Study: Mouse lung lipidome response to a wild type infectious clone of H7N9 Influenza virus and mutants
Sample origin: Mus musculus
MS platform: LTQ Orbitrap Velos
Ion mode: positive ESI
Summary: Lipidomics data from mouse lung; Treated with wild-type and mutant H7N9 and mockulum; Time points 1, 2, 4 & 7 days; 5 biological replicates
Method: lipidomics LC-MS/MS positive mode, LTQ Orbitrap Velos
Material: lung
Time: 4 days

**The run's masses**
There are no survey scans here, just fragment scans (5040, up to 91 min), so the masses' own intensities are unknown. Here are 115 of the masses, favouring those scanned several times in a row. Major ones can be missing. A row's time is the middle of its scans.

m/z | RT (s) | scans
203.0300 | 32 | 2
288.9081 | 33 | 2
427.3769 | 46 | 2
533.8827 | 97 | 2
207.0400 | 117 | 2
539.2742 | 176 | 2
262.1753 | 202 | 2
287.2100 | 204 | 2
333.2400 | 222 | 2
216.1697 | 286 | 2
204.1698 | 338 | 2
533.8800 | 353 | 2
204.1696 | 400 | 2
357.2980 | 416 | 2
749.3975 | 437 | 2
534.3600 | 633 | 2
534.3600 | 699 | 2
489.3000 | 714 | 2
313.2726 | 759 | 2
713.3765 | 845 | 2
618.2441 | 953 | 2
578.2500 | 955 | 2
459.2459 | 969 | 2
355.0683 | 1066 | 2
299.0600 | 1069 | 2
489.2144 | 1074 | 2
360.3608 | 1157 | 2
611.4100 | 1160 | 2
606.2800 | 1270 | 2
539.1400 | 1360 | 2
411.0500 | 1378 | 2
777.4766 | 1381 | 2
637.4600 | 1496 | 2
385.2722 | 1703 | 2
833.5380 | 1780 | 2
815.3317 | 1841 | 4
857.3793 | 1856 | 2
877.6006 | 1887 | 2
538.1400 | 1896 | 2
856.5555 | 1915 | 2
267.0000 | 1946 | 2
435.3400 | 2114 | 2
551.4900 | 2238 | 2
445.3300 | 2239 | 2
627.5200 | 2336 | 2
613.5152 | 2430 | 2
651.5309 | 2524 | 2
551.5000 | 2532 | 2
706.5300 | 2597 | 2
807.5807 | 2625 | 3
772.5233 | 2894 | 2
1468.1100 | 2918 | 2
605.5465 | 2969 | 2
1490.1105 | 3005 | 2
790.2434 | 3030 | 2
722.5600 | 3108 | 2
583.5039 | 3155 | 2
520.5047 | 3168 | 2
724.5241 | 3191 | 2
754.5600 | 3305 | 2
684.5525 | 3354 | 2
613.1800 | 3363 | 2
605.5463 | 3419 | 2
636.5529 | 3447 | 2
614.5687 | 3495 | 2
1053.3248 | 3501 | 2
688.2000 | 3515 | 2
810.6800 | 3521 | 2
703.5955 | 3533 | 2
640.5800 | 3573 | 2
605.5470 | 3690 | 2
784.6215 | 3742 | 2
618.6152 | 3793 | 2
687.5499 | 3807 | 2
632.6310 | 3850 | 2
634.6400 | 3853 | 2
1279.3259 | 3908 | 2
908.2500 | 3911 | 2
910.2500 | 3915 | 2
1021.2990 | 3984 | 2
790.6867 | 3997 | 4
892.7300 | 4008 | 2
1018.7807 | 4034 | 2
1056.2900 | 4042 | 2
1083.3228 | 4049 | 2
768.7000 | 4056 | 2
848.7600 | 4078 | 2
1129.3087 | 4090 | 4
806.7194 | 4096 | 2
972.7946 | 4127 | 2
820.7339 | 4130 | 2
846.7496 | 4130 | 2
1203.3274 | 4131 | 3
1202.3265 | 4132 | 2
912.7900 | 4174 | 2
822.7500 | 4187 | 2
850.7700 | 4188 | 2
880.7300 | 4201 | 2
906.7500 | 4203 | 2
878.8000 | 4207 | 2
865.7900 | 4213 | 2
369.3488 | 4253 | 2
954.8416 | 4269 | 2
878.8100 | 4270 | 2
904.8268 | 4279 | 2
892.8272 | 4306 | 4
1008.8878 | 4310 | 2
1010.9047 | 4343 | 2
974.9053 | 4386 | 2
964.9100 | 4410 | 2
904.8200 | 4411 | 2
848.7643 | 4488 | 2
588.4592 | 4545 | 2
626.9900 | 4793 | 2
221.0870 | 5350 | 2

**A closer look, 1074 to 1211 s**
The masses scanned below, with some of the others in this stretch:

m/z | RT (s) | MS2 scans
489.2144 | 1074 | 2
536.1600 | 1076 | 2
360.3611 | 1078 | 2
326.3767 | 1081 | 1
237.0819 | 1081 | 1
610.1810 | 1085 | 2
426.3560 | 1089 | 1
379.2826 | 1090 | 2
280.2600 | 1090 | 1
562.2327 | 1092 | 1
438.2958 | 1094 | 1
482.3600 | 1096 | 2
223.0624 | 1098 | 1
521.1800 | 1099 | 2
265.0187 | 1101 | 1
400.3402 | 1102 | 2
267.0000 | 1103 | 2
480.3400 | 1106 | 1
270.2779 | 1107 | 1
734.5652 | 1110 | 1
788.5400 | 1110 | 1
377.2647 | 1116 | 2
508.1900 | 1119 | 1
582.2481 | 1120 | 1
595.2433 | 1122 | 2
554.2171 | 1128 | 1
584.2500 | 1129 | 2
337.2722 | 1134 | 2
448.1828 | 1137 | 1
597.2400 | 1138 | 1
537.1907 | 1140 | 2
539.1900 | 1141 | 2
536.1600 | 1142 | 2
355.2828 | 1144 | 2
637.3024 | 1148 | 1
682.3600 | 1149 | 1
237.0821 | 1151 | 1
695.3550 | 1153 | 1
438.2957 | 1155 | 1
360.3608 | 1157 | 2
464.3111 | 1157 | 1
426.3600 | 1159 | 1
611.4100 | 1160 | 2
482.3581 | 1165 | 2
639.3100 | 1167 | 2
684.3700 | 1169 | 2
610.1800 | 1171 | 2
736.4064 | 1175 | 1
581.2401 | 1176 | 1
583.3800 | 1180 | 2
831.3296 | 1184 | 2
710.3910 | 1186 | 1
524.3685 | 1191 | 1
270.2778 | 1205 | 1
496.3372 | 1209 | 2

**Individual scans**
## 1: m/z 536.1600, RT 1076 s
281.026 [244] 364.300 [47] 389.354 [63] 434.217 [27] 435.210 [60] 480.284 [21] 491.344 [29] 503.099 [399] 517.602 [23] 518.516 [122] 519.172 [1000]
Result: Likely siloxane background ion. This scan alone may not settle the call. Confidence 0.93.

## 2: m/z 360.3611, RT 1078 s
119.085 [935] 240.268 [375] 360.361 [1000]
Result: Tentatively (4-ethylphenyl)methyl-dimethyl-tetradecylazanium, CCCCCCCCCCCCCC[N+](C)(C)Cc1ccc(CC)cc1 or a related isomer (C25H46N, [M]+). Confidence 0.52. Class: Benzene and substituted derivatives.
Chance of each structure for C25H46N [M]+: 0.37 (4-ethylphenyl)methyl-dimethyl-tetradecylazanium, CCCCCCCCCCCCCC[N+](C)(C)Cc1ccc(CC)cc1 | 0.63 other
Fragment ions: m/z 119.085 C9H11+ | m/z 240.268 C16H34N+ | m/z 360.361 C25H46N+ (precursor)

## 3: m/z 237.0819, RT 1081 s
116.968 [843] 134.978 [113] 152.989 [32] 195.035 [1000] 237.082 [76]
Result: Likely inorganic or metal-containing ion. Confidence 0.93.

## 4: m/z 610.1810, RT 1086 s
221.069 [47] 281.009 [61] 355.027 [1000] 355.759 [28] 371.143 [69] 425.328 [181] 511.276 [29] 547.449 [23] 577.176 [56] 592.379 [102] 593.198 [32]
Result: Likely siloxane background ion. This scan alone may not settle the call. Confidence 0.93.

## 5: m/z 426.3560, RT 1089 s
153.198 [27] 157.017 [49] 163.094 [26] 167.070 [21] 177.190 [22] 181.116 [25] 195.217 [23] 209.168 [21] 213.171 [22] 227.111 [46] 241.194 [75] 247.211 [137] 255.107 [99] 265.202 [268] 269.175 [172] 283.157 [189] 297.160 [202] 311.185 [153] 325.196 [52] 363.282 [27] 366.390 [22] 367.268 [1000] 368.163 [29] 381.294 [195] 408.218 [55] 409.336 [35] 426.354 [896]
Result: Best ion formula, uncertain: C25H48NO4+. This scan alone may not settle the call.

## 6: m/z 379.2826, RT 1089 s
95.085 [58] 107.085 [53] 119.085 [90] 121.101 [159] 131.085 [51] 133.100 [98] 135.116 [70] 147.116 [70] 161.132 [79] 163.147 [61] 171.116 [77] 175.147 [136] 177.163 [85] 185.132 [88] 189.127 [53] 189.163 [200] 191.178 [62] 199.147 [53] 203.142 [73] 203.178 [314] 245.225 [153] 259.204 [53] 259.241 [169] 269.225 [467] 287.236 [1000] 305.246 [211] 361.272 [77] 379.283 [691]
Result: Ion C23H39O4+, likely [M+H]+ of C23H38O4; structure open. Confidence 1.00. Class: Glycerolipids.
Fragment ions: m/z 95.085 C7H11+ | m/z 107.085 C8H11+ | m/z 119.085 C9H11+ | m/z 121.101 C9H13+ | m/z 131.085 C10H11+ | m/z 133.100 C10H13+ | m/z 135.116 C10H15+ | m/z 147.116 C11H15+ | m/z 161.132 C12H17+ | m/z 163.147 C12H19+ | m/z 171.116 C13H15+ | m/z 175.147 C13H19+ | m/z 177.163 C13H21+ | m/z 185.132 C14H17+ | m/z 189.127 C13H17O+ | m/z 189.163 C14H21+ | m/z 191.178 C14H23+ | m/z 199.147 C15H19+ | m/z 203.142 C14H19O+ | m/z 203.178 C15H23+ | m/z 245.225 C18H29+ | m/z 259.204 C18H27O+ | m/z 259.241 C19H31+ | m/z 269.225 C20H29+ | m/z 287.236 C20H31O+ | m/z 305.246 C20H33O2+ | m/z 361.272 C23H37O3+ | m/z 379.283 C23H39O4+ (precursor)

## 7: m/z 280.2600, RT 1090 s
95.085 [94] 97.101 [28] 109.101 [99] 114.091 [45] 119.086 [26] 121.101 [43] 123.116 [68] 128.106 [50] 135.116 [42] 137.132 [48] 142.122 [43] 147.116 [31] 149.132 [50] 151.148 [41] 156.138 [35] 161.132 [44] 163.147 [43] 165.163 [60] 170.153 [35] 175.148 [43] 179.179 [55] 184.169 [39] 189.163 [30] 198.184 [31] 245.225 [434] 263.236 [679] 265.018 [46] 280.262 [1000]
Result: Best ion formula, uncertain: C18H34NO+. Confidence 0.76.
Fragment ions: m/z 95.085 C7H11+ | m/z 97.101 C7H13+ | m/z 109.101 C8H13+ | m/z 114.091 C6H12NO+ | m/z 121.101 C9H13+ | m/z 123.116 C9H15+ | m/z 128.106 C7H14NO+ | m/z 135.116 C10H15+ | m/z 137.132 C10H17+ | m/z 142.122 C8H16NO+ | m/z 147.116 C11H15+ | m/z 149.132 C11H17+ | m/z 151.148 C11H19+ | m/z 156.138 C9H18NO+ | m/z 163.147 C12H19+ | m/z 165.163 C12H21+ | m/z 170.153 C10H20NO+ | m/z 179.179 C13H23+ | m/z 184.169 C11H22NO+ | m/z 198.184 C12H24NO+ | m/z 245.225 C18H29+ | m/z 263.236 C18H31O+ | m/z 280.262 C18H34NO+ (precursor)

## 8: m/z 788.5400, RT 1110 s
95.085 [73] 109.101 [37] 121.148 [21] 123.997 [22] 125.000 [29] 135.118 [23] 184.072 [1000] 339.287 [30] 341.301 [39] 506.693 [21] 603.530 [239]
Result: Ion C42H79NO10P+, likely [M+H]+ of C42H78NO10P; structure open. This scan alone may not settle the call. Confidence 0.92.
Fragment ions: m/z 95.085 C7H11+ | m/z 184.072 C5H15NO4P+ | m/z 603.530 C39H71O4+

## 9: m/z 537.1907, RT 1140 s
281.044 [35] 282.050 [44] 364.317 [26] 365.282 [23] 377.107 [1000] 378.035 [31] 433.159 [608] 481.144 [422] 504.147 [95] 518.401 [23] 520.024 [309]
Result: Likely siloxane background ion. This scan alone may not settle the call. Confidence 0.87.

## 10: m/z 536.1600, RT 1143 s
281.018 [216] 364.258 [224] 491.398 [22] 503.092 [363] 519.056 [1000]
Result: Likely siloxane background ion. This scan alone may not settle the call. Confidence 0.93.

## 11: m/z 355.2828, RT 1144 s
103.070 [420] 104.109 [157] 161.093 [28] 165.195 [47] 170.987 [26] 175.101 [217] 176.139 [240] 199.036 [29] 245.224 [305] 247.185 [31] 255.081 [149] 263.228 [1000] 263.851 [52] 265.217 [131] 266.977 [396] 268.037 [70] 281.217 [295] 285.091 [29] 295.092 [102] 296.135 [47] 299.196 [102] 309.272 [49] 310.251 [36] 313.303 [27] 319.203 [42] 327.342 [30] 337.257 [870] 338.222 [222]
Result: Best ion formula, uncertain: C21H39O4+. This ion alone may not settle the call. Much of the strong signal is not assigned to this ion.

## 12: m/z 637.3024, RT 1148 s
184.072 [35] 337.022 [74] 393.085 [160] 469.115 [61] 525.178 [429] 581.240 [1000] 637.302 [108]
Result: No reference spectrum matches. Ranked ion formulas (unconfirmed): C29H49O15+, score 0.80. The first would be C29H48O15 as [M+H]+. If C29H49O15+: assigned product ions: 581.240 C25H41O15+, 525.178 C21H33O15+, 469.115 C17H25O15+, 393.085 C11H21O15+. Precursor loses C4H8 to 581.240.

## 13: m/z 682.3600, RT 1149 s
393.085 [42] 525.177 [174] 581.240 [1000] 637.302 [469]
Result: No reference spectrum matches. Ranked ion formulas (unconfirmed): C31H56NO15+, score 0.59. If C31H56NO15+: assigned ions: 637.302 C29H49O15+, 581.240 C25H41O15+, 525.177 C21H33O15+, 393.085 C11H21O15+. Precursor loses C2H7N to 637.302.

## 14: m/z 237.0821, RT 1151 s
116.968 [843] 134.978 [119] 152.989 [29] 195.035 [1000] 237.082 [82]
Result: Likely inorganic or metal-containing ion. Confidence 0.93.

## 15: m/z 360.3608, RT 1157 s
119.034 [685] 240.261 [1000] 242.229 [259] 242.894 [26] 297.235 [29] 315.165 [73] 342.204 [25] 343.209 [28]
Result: Best ion formula, uncertain: C25H46N+. Much of the strong signal is not assigned to this ion.

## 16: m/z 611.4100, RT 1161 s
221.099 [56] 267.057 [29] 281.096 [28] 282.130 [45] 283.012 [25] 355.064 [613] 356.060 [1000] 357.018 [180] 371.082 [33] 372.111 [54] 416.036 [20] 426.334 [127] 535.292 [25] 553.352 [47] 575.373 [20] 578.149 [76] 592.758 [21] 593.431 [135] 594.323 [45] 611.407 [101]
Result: Likely siloxane background ion. This scan alone may not settle the call. Confidence 0.93.

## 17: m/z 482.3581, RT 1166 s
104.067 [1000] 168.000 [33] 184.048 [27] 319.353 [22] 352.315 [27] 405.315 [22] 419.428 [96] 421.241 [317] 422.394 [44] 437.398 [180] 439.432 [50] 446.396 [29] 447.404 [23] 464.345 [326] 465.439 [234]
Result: Ion formula C24H53NO6P+; adduct and structure open. This scan alone may not settle the call.

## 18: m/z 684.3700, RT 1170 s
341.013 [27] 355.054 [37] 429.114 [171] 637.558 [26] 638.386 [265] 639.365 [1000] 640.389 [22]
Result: Likely siloxane background ion. This scan alone may not settle the call. Confidence 0.93.

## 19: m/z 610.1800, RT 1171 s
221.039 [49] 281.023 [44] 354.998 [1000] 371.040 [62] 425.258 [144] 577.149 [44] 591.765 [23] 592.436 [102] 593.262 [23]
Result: Likely siloxane background ion. This scan alone may not settle the call. Confidence 0.93.

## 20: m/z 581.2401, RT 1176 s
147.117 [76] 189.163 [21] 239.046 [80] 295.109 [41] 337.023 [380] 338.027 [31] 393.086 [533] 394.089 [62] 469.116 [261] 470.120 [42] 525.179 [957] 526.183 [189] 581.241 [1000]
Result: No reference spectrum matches. Formula: undetermined. Precursor loses C4H8 to 525.179. Fragments with one fitting formula: 147.117 C11H15+.

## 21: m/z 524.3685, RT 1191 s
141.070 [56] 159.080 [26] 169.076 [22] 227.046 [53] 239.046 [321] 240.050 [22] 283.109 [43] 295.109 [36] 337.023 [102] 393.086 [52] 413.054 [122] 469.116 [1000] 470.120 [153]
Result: Ion formula C26H55NO7P+; adduct and structure open. Much of the strong signal is not assigned to this ion.

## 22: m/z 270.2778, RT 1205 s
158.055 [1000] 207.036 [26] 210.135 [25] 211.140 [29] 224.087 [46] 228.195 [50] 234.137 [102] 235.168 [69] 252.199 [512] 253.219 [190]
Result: Best ion formula, uncertain: C17H36NO+. Much of the strong signal is not assigned to this ion.

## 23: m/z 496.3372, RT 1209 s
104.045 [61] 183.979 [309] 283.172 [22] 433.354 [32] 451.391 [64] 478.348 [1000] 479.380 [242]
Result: Best ion formula, uncertain: C24H51NO7P+. Much of the strong signal is not assigned to this ion.

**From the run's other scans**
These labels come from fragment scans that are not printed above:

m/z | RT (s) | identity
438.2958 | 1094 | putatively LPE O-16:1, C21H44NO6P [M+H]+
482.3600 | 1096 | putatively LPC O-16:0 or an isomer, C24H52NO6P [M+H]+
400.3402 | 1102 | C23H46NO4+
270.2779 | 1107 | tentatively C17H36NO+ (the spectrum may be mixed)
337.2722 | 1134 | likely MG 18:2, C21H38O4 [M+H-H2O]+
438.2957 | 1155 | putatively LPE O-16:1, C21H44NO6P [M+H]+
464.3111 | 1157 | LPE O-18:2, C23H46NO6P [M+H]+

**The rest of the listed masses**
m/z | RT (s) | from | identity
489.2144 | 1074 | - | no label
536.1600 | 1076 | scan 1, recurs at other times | probably a siloxane background ion (perhaps background, or a peak's tail)
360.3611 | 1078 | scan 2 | tentatively (4-ethylphenyl)methyl-dimethyl-tetradecylazanium or an isomer, C25H46N [M]+, usually a lab contaminant
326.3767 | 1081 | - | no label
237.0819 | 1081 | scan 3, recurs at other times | probably an inorganic or metal-containing ion (perhaps background, or a peak's tail)
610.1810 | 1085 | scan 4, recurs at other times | probably a siloxane background ion (perhaps background, or a peak's tail)
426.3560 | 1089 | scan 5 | tentatively C25H48NO4+
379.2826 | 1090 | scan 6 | probably C23H38O4 [M+H]+
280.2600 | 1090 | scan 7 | tentatively C18H34NO+
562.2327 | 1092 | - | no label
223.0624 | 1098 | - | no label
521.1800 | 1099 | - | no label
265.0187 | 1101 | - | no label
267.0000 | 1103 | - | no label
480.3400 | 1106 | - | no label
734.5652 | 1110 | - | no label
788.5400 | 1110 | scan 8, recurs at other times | probably C42H78NO10P [M+H]+ (perhaps background, or a peak's tail)
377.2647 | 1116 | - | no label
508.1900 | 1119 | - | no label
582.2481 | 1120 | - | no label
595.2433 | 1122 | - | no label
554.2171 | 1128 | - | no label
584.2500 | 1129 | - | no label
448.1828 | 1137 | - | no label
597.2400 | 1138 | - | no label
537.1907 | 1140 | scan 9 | probably a siloxane background ion
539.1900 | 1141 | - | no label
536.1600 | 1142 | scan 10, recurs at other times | probably a siloxane background ion (perhaps background, or a peak's tail)
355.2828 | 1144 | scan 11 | tentatively C21H39O4+ (the spectrum may be mixed)
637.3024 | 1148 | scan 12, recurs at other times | no label (perhaps background, or a peak's tail)
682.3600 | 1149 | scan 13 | no label
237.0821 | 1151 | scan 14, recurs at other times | probably an inorganic or metal-containing ion (perhaps background, or a peak's tail)
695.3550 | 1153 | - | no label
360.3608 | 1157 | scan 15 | tentatively C25H46N+ (the spectrum may be mixed)
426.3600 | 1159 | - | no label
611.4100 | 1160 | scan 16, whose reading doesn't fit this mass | no label
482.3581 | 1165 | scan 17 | probably C24H53NO6P+
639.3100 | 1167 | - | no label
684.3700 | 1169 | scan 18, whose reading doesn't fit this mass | no label
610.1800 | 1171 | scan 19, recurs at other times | probably a siloxane background ion (perhaps background, or a peak's tail)
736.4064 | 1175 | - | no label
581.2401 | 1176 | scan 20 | no label
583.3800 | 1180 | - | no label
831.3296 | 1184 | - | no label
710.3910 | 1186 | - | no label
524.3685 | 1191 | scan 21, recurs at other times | probably C26H55NO7P+ (the spectrum may be mixed) (perhaps background, or a peak's tail)
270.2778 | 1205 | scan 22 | tentatively C17H36NO+ (the spectrum may be mixed)
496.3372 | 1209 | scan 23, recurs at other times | tentatively C24H51NO7P+ (the spectrum may be mixed) (perhaps background, or a peak's tail)